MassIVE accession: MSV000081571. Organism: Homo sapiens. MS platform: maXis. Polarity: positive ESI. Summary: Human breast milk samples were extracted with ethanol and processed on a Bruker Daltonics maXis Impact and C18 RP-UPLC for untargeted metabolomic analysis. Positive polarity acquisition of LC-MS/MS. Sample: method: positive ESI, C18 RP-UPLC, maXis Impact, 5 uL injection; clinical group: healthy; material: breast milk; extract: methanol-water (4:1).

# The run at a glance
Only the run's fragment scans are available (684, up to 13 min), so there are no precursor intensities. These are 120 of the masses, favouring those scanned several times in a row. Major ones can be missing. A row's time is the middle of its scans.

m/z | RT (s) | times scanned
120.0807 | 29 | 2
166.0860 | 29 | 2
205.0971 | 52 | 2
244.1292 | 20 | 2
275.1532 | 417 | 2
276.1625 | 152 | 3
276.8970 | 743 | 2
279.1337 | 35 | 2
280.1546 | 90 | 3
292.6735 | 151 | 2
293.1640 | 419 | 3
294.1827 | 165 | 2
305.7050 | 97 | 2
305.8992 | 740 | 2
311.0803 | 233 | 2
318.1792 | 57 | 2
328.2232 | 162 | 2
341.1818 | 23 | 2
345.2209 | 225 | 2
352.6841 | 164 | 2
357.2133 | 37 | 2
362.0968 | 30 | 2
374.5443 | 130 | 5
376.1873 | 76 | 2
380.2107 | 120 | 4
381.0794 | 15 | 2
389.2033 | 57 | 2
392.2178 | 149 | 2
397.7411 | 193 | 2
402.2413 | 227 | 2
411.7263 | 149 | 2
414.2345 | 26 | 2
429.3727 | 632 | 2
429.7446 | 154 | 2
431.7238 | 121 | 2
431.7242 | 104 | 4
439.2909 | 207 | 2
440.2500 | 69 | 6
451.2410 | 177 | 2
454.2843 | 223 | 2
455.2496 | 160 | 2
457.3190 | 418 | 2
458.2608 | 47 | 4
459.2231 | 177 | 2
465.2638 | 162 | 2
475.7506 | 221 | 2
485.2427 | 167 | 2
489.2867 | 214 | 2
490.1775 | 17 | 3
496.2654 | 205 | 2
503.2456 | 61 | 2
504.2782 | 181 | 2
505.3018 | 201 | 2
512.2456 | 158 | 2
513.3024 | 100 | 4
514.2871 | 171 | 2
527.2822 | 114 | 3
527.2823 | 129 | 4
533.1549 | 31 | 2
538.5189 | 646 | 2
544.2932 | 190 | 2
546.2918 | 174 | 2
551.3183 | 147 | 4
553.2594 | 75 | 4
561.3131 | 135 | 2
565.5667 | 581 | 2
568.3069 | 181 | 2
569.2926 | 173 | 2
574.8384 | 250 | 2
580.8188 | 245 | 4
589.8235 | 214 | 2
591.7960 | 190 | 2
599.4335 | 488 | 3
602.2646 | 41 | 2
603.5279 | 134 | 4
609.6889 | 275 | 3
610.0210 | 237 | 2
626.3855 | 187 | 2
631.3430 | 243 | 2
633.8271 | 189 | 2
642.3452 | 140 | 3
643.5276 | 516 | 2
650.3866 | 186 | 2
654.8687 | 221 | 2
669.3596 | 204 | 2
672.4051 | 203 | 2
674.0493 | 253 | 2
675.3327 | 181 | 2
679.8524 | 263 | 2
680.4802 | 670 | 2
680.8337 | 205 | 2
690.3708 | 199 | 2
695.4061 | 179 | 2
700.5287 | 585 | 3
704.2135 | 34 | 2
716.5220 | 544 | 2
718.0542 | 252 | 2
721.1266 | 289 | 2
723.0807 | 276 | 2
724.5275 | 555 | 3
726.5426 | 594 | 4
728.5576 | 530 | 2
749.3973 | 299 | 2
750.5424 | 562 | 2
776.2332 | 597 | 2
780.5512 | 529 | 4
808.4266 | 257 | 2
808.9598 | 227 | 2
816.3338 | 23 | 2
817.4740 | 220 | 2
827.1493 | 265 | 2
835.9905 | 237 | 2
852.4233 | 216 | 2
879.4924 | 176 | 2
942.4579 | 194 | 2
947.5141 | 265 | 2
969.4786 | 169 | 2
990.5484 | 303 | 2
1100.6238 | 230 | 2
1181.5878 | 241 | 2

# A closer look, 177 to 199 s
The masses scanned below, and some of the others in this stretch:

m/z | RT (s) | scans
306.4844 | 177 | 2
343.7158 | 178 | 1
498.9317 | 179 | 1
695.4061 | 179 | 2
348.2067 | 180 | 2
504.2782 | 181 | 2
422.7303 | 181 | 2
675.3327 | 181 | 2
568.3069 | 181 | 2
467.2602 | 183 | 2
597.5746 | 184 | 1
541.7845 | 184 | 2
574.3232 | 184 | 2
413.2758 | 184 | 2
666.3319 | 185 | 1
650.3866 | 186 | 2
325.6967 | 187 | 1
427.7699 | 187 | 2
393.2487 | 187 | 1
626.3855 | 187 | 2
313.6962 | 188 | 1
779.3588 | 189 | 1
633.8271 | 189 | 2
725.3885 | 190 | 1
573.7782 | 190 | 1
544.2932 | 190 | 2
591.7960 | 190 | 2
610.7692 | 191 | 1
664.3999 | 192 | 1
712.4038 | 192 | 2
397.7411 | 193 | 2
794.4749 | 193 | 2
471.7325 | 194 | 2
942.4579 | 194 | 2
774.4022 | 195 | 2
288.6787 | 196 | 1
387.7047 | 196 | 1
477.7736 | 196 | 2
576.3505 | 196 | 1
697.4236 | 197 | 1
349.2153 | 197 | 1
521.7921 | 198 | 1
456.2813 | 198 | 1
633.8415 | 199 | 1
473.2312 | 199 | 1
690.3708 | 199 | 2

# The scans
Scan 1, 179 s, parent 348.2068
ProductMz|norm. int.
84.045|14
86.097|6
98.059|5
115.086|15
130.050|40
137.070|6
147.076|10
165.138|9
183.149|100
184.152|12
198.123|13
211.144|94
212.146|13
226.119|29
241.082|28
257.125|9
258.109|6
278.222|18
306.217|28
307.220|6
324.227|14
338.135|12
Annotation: Small ions: 147.076 C5H11N2O3+, 130.050 C5H8NO3+, 115.086 C5H11N2O+, 86.097 C5H12N+, 84.045 C4H6NO+. No confident formula. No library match.

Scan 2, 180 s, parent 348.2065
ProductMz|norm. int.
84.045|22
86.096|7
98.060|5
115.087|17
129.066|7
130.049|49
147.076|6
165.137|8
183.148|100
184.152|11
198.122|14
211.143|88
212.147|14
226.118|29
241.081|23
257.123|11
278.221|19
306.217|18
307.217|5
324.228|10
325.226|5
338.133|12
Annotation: Small ions: 130.049 C5H8NO3+, 115.087 C5H11N2O+, 86.096 C5H12N+, 84.045 C4H6NO+. No confident formula. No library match.

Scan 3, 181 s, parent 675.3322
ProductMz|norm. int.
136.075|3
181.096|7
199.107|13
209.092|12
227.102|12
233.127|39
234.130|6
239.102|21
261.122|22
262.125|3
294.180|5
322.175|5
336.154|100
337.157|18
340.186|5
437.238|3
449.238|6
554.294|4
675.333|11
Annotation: Formula only (level 4): C34H40F2N10O3, [M+H]+.

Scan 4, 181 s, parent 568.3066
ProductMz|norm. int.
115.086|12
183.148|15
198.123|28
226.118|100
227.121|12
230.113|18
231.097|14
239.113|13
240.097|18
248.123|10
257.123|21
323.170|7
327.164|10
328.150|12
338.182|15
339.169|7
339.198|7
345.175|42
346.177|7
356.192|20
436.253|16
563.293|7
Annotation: Small ions: 115.086 C5H11N2O+. No confident formula. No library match.

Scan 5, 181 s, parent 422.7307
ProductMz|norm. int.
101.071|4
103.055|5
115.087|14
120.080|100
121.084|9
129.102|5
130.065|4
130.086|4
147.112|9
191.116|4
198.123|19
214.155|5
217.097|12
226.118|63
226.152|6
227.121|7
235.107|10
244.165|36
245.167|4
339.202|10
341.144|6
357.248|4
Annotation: Small ions: 147.112 C6H15N2O2+, 120.080 C8H10N+, 115.087 C5H11N2O+. No confident formula. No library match.

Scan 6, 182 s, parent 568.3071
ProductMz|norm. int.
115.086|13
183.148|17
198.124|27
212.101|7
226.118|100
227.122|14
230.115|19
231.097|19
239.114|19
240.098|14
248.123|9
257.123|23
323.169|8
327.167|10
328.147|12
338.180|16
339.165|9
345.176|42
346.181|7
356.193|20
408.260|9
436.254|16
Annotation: Small ions: 115.086 C5H11N2O+. No confident formula. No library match.

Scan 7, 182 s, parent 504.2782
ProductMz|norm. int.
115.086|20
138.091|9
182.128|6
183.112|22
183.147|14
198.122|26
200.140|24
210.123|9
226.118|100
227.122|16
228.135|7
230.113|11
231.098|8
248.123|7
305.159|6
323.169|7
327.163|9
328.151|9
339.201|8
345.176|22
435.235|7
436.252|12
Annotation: Small ions: 138.091 C8H12NO+, 115.086 C5H11N2O+. No confident formula. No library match.

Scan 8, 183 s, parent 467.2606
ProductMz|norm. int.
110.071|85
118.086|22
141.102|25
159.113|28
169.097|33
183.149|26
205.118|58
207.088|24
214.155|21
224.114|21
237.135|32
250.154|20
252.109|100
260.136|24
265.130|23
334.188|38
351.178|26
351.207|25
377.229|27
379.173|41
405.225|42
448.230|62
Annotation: Small ions: 169.097 C8H13N2O2+, 118.086 C5H12NO2+, 110.071 C5H8N3+. No confident formula. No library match.

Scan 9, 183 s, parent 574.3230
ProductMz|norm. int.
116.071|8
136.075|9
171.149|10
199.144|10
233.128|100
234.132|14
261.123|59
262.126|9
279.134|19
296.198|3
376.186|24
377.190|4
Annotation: Fragment formulas: 376.186 C19H26N3O5+, 261.123 C14H17N2O3+, 233.128 C13H17N2O2+. Likely formula C29H43N5O7 ([M+H]+, ion C29H44N5O7+).
Structure candidates for C29H43N5O7 [M+H]+, most likely first: 0.22 CC(C)C(N)C(=O)NC(C(=O)N1CCCC1C(=O)NC(Cc1ccc(O)cc1)C(=O)N1CCCC1C(=O)O)C(C)C (in silico); 0.78 none of these

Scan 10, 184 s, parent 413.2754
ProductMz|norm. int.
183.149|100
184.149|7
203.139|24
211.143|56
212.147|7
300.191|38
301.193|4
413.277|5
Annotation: Likely formula C20H36N4O5 ([M+H]+, ion C20H37N4O5+).

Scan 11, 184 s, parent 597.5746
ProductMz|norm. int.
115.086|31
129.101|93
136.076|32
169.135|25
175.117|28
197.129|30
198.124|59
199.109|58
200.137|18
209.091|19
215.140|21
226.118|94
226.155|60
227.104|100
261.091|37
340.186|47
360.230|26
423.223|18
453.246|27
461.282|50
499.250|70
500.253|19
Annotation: Small ions: 136.076 C8H10NO+, 115.086 C5H11N2O+. No confident formula. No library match.

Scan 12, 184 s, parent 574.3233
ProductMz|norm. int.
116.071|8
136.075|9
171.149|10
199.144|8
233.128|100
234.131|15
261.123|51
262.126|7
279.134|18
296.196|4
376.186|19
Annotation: Likely formula C29H43N5O7 ([M+H]+, ion C29H44N5O7+).
Structure candidates for C29H43N5O7 [M+H]+, most likely first: 0.22 CC(C)C(N)C(=O)NC(C(=O)N1CCCC1C(=O)NC(Cc1ccc(O)cc1)C(=O)N1CCCC1C(=O)O)C(C)C (in silico); 0.78 none of these

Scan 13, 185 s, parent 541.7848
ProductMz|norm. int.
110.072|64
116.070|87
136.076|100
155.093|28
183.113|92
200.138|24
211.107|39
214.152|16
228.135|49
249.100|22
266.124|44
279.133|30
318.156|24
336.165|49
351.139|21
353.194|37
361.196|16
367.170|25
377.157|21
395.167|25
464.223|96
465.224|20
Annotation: Small ions: 155.093 C6H11N4O+, 116.070 C5H10NO2+. No confident formula. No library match.

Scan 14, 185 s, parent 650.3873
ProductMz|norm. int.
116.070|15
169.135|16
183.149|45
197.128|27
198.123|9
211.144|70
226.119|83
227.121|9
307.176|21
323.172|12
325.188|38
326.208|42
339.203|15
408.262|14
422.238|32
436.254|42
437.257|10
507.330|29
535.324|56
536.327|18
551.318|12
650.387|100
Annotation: Assigned product ions: 535.324 C26H43N6O6+, 436.254 C21H34N5O5+, 422.238 C20H32N5O5+, 325.188 C15H25N4O4+, 211.144 C11H19N2O2+, 183.149 C10H19N2O+. Likely formula C31H51N7O8 ([M+H]+, ion C31H52N7O8+).
Structure candidates for C31H51N7O8 [M+H]+, most likely first: 0.07 CCC(C)C(NC(=O)C1CCCN1C(=O)C(CCC(N)=O)NC(=O)C1CCCN1C(=O)C(N)C(C)C)C(=O)N1CCCC1C(=O)O (in silico); 0.04 CC(C)CC(NC(=O)C1CCCN1C(=O)C(CCC(N)=O)NC(=O)C1CCCN1C(=O)C(N)C(C)C)C(=O)N1CCCC1C(=O)O (in silico); 0.89 none of these

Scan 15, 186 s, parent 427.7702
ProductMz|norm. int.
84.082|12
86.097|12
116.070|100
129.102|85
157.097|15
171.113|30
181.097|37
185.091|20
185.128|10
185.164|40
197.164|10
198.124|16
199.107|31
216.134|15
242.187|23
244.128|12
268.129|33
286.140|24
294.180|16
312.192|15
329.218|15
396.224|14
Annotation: Small ions: 116.070 C5H10NO2+, 86.097 C5H12N+. No confident formula. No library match.

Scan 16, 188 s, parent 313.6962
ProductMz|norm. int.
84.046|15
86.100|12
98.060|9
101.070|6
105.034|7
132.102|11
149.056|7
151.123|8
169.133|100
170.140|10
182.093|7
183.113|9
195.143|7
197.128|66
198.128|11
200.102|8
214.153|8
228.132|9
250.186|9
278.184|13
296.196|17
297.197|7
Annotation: Small ions: 98.060 C5H8NO+. No confident formula. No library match.

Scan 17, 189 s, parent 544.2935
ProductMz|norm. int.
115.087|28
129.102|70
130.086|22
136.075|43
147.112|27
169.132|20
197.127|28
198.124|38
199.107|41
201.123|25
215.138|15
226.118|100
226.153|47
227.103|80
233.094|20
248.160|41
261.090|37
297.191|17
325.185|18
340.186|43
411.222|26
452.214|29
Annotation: Small ions: 147.112 C6H15N2O2+, 115.087 C5H11N2O+. No confident formula. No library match.

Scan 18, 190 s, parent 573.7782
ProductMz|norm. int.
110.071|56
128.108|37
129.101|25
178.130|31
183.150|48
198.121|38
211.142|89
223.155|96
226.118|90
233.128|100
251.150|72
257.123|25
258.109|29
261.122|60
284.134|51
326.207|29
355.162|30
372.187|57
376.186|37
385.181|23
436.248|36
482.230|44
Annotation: Small ions: 128.108 C7H14NO+, 110.071 C5H8N3+. No confident formula. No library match.

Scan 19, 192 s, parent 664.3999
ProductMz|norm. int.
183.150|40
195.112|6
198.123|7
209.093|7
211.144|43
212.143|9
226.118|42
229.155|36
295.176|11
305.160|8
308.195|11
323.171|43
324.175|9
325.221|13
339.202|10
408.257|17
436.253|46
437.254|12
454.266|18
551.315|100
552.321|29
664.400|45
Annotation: Likely formula C32H53N7O8 ([M+H]+, ion C32H54N7O8+).

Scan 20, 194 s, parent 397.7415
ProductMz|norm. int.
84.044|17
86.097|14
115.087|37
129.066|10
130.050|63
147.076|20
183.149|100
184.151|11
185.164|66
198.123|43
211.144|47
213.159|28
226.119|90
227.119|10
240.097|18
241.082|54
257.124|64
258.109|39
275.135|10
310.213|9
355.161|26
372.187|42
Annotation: Small ions: 147.076 C5H11N2O3+, 130.050 C5H8NO3+, 115.087 C5H11N2O+, 86.097 C5H12N+, 84.044 C4H6NO+. No confident formula. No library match.

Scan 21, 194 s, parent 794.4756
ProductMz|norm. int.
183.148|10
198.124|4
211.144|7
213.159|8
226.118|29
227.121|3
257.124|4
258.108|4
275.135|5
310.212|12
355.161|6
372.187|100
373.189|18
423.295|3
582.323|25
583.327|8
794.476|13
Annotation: Tentatively CCC(C)C(NC(=O)C1CCCN1C(=O)C(CC(C)C)NC(=O)C(N)C(C)C)C(=O)N1CCCC1C(=O)NC(CCC(N)=O)C(=O)NC(CCC(N)=O)C(=O)O or a related isomer (C37H63N9O10, [M+H]+).
Structure candidates for C37H63N9O10 [M+H]+, most likely first: 0.28 CCC(C)C(NC(=O)C1CCCN1C(=O)C(CC(C)C)NC(=O)C(N)C(C)C)C(=O)N1CCCC1C(=O)NC(CCC(N)=O)C(=O)NC(CCC(N)=O)C(=O)O; 0.04 CCC(C)C(NC(=O)C(N)C(C)C)C(=O)N1CCCC1C(=O)NC(C(=O)N1CCCC1C(=O)NC(CCC(N)=O)C(=O)NC(CCC(N)=O)C(=O)O)C(C)CC (in silico); 0.68 none of these

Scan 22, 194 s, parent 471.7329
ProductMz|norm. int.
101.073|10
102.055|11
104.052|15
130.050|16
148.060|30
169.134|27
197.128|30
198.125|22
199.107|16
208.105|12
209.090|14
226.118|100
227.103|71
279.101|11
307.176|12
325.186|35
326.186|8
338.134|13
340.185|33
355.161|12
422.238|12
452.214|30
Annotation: Small ions: 169.134 C9H17N2O+, 130.050 C5H8NO3+, 102.055 C4H8NO2+. No confident formula. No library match.

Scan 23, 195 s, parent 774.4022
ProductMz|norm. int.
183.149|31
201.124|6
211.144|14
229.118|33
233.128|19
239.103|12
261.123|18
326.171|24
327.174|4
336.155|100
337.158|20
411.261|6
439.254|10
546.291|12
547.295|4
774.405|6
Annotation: Likely formula C37H55N7O11 ([M+H]+, ion C37H56N7O11+). Likely class: Polypeptides.

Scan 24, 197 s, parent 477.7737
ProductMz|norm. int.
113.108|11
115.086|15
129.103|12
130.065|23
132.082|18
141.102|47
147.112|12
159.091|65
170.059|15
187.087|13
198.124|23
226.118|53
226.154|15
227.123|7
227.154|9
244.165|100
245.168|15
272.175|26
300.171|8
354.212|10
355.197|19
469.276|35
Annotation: Small ions: 159.091 C10H11N2+, 147.112 C6H15N2O2+, 130.065 C9H8N+, 115.086 C5H11N2O+, 113.108 C6H13N2+. No confident formula. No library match.

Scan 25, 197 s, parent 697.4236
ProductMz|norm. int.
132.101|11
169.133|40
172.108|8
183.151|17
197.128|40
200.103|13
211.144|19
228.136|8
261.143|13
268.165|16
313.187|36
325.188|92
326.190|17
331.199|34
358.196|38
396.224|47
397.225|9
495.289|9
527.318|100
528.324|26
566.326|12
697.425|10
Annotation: Small ions: 172.108 C7H14N3O2+. No confident formula. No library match.

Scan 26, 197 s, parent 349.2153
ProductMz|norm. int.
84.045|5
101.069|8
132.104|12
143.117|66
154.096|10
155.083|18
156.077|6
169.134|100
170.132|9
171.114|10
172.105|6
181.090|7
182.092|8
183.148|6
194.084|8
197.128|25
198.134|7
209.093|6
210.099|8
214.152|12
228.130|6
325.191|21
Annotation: Small ions: 169.134 C9H17N2O+, 84.045 C4H6NO+. No confident formula. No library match.

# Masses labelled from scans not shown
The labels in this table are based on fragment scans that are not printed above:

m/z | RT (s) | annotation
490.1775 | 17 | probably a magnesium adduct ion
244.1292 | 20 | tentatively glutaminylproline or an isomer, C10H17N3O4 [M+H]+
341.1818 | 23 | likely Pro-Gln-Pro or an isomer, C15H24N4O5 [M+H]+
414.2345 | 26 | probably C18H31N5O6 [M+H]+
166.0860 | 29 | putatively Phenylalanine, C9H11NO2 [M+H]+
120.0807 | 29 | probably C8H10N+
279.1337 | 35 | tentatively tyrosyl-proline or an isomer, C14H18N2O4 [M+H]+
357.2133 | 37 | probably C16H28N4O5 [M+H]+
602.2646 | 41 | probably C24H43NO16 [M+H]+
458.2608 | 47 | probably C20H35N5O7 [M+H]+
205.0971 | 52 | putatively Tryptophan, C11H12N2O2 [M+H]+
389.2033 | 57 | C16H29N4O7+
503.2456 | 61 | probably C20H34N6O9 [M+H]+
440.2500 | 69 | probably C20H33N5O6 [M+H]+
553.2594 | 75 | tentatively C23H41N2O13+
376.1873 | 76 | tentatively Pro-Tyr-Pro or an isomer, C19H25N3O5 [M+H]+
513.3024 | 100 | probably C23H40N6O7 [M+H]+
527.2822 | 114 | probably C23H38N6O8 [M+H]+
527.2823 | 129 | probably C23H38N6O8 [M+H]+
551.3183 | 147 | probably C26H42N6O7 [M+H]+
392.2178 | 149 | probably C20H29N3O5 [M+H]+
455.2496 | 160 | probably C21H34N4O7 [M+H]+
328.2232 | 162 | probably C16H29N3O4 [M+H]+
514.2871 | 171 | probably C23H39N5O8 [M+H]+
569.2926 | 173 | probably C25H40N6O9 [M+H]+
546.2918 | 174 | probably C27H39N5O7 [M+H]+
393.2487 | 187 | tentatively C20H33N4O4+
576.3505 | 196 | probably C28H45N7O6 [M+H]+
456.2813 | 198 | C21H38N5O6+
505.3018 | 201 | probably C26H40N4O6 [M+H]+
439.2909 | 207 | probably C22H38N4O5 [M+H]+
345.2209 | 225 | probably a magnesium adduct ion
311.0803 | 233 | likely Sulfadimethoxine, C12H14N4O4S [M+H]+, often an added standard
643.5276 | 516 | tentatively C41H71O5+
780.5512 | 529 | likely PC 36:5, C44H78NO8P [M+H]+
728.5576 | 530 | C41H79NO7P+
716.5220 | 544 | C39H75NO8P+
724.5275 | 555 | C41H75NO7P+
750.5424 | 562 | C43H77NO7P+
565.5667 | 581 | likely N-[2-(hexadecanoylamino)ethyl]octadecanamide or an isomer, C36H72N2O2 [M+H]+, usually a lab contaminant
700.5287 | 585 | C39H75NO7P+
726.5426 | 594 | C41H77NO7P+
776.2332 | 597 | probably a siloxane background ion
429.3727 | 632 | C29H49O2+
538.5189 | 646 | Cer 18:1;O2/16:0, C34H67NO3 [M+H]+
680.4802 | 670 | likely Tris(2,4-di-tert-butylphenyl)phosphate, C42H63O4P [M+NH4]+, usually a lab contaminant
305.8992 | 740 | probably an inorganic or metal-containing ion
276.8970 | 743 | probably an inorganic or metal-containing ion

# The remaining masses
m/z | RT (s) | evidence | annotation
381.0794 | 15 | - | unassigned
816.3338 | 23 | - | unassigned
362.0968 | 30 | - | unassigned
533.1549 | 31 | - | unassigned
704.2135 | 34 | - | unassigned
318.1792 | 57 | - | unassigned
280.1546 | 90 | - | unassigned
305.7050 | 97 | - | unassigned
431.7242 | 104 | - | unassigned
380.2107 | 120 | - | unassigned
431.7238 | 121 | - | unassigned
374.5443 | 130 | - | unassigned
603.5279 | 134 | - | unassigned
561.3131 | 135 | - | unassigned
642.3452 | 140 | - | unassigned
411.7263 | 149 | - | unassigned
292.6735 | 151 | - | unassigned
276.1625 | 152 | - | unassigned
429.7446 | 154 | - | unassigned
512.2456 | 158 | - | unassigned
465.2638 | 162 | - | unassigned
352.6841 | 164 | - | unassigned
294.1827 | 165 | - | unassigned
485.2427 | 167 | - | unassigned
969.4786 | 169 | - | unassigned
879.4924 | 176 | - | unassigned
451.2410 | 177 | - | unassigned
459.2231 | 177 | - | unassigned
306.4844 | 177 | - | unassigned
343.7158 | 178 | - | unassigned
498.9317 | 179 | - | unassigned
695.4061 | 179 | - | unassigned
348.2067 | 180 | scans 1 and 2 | unassigned
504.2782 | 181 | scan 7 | unassigned
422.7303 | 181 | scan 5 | unassigned
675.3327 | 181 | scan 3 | probably C34H40F2N10O3 [M+H]+
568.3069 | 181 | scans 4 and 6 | unassigned
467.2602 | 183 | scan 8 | unassigned
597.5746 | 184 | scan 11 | unassigned
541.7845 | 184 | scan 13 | unassigned
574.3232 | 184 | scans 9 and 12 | probably C29H43N5O7 [M+H]+
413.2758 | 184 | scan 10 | probably C20H36N4O5 [M+H]+
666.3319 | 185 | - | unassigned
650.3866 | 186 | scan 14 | probably C31H51N7O8 [M+H]+
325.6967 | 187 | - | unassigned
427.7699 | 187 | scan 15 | unassigned
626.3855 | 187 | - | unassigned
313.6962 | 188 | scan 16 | unassigned
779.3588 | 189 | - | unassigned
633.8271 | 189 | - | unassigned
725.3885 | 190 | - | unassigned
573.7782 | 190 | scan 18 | unassigned
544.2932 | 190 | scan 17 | unassigned
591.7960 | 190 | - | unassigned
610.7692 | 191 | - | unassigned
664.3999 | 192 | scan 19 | probably C32H53N7O8 [M+H]+
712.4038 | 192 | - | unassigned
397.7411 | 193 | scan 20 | unassigned
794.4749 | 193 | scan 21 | tentatively CCC(C)C(NC(=O)C1CCCN1C(=O)C(CC(C)C)NC(=O)C(N)C(C)C)C(=O)N1CCCC1C(=O)NC(CCC(N)=O)C(=O)NC(CCC(N)=O)C(=O)O or an isomer, C37H63N9O10 [M+H]+
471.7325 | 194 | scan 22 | unassigned
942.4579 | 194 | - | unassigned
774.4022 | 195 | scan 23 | probably C37H55N7O11 [M+H]+
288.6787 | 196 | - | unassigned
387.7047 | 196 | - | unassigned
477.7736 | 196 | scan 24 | unassigned
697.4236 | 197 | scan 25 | unassigned
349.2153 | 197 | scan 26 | unassigned
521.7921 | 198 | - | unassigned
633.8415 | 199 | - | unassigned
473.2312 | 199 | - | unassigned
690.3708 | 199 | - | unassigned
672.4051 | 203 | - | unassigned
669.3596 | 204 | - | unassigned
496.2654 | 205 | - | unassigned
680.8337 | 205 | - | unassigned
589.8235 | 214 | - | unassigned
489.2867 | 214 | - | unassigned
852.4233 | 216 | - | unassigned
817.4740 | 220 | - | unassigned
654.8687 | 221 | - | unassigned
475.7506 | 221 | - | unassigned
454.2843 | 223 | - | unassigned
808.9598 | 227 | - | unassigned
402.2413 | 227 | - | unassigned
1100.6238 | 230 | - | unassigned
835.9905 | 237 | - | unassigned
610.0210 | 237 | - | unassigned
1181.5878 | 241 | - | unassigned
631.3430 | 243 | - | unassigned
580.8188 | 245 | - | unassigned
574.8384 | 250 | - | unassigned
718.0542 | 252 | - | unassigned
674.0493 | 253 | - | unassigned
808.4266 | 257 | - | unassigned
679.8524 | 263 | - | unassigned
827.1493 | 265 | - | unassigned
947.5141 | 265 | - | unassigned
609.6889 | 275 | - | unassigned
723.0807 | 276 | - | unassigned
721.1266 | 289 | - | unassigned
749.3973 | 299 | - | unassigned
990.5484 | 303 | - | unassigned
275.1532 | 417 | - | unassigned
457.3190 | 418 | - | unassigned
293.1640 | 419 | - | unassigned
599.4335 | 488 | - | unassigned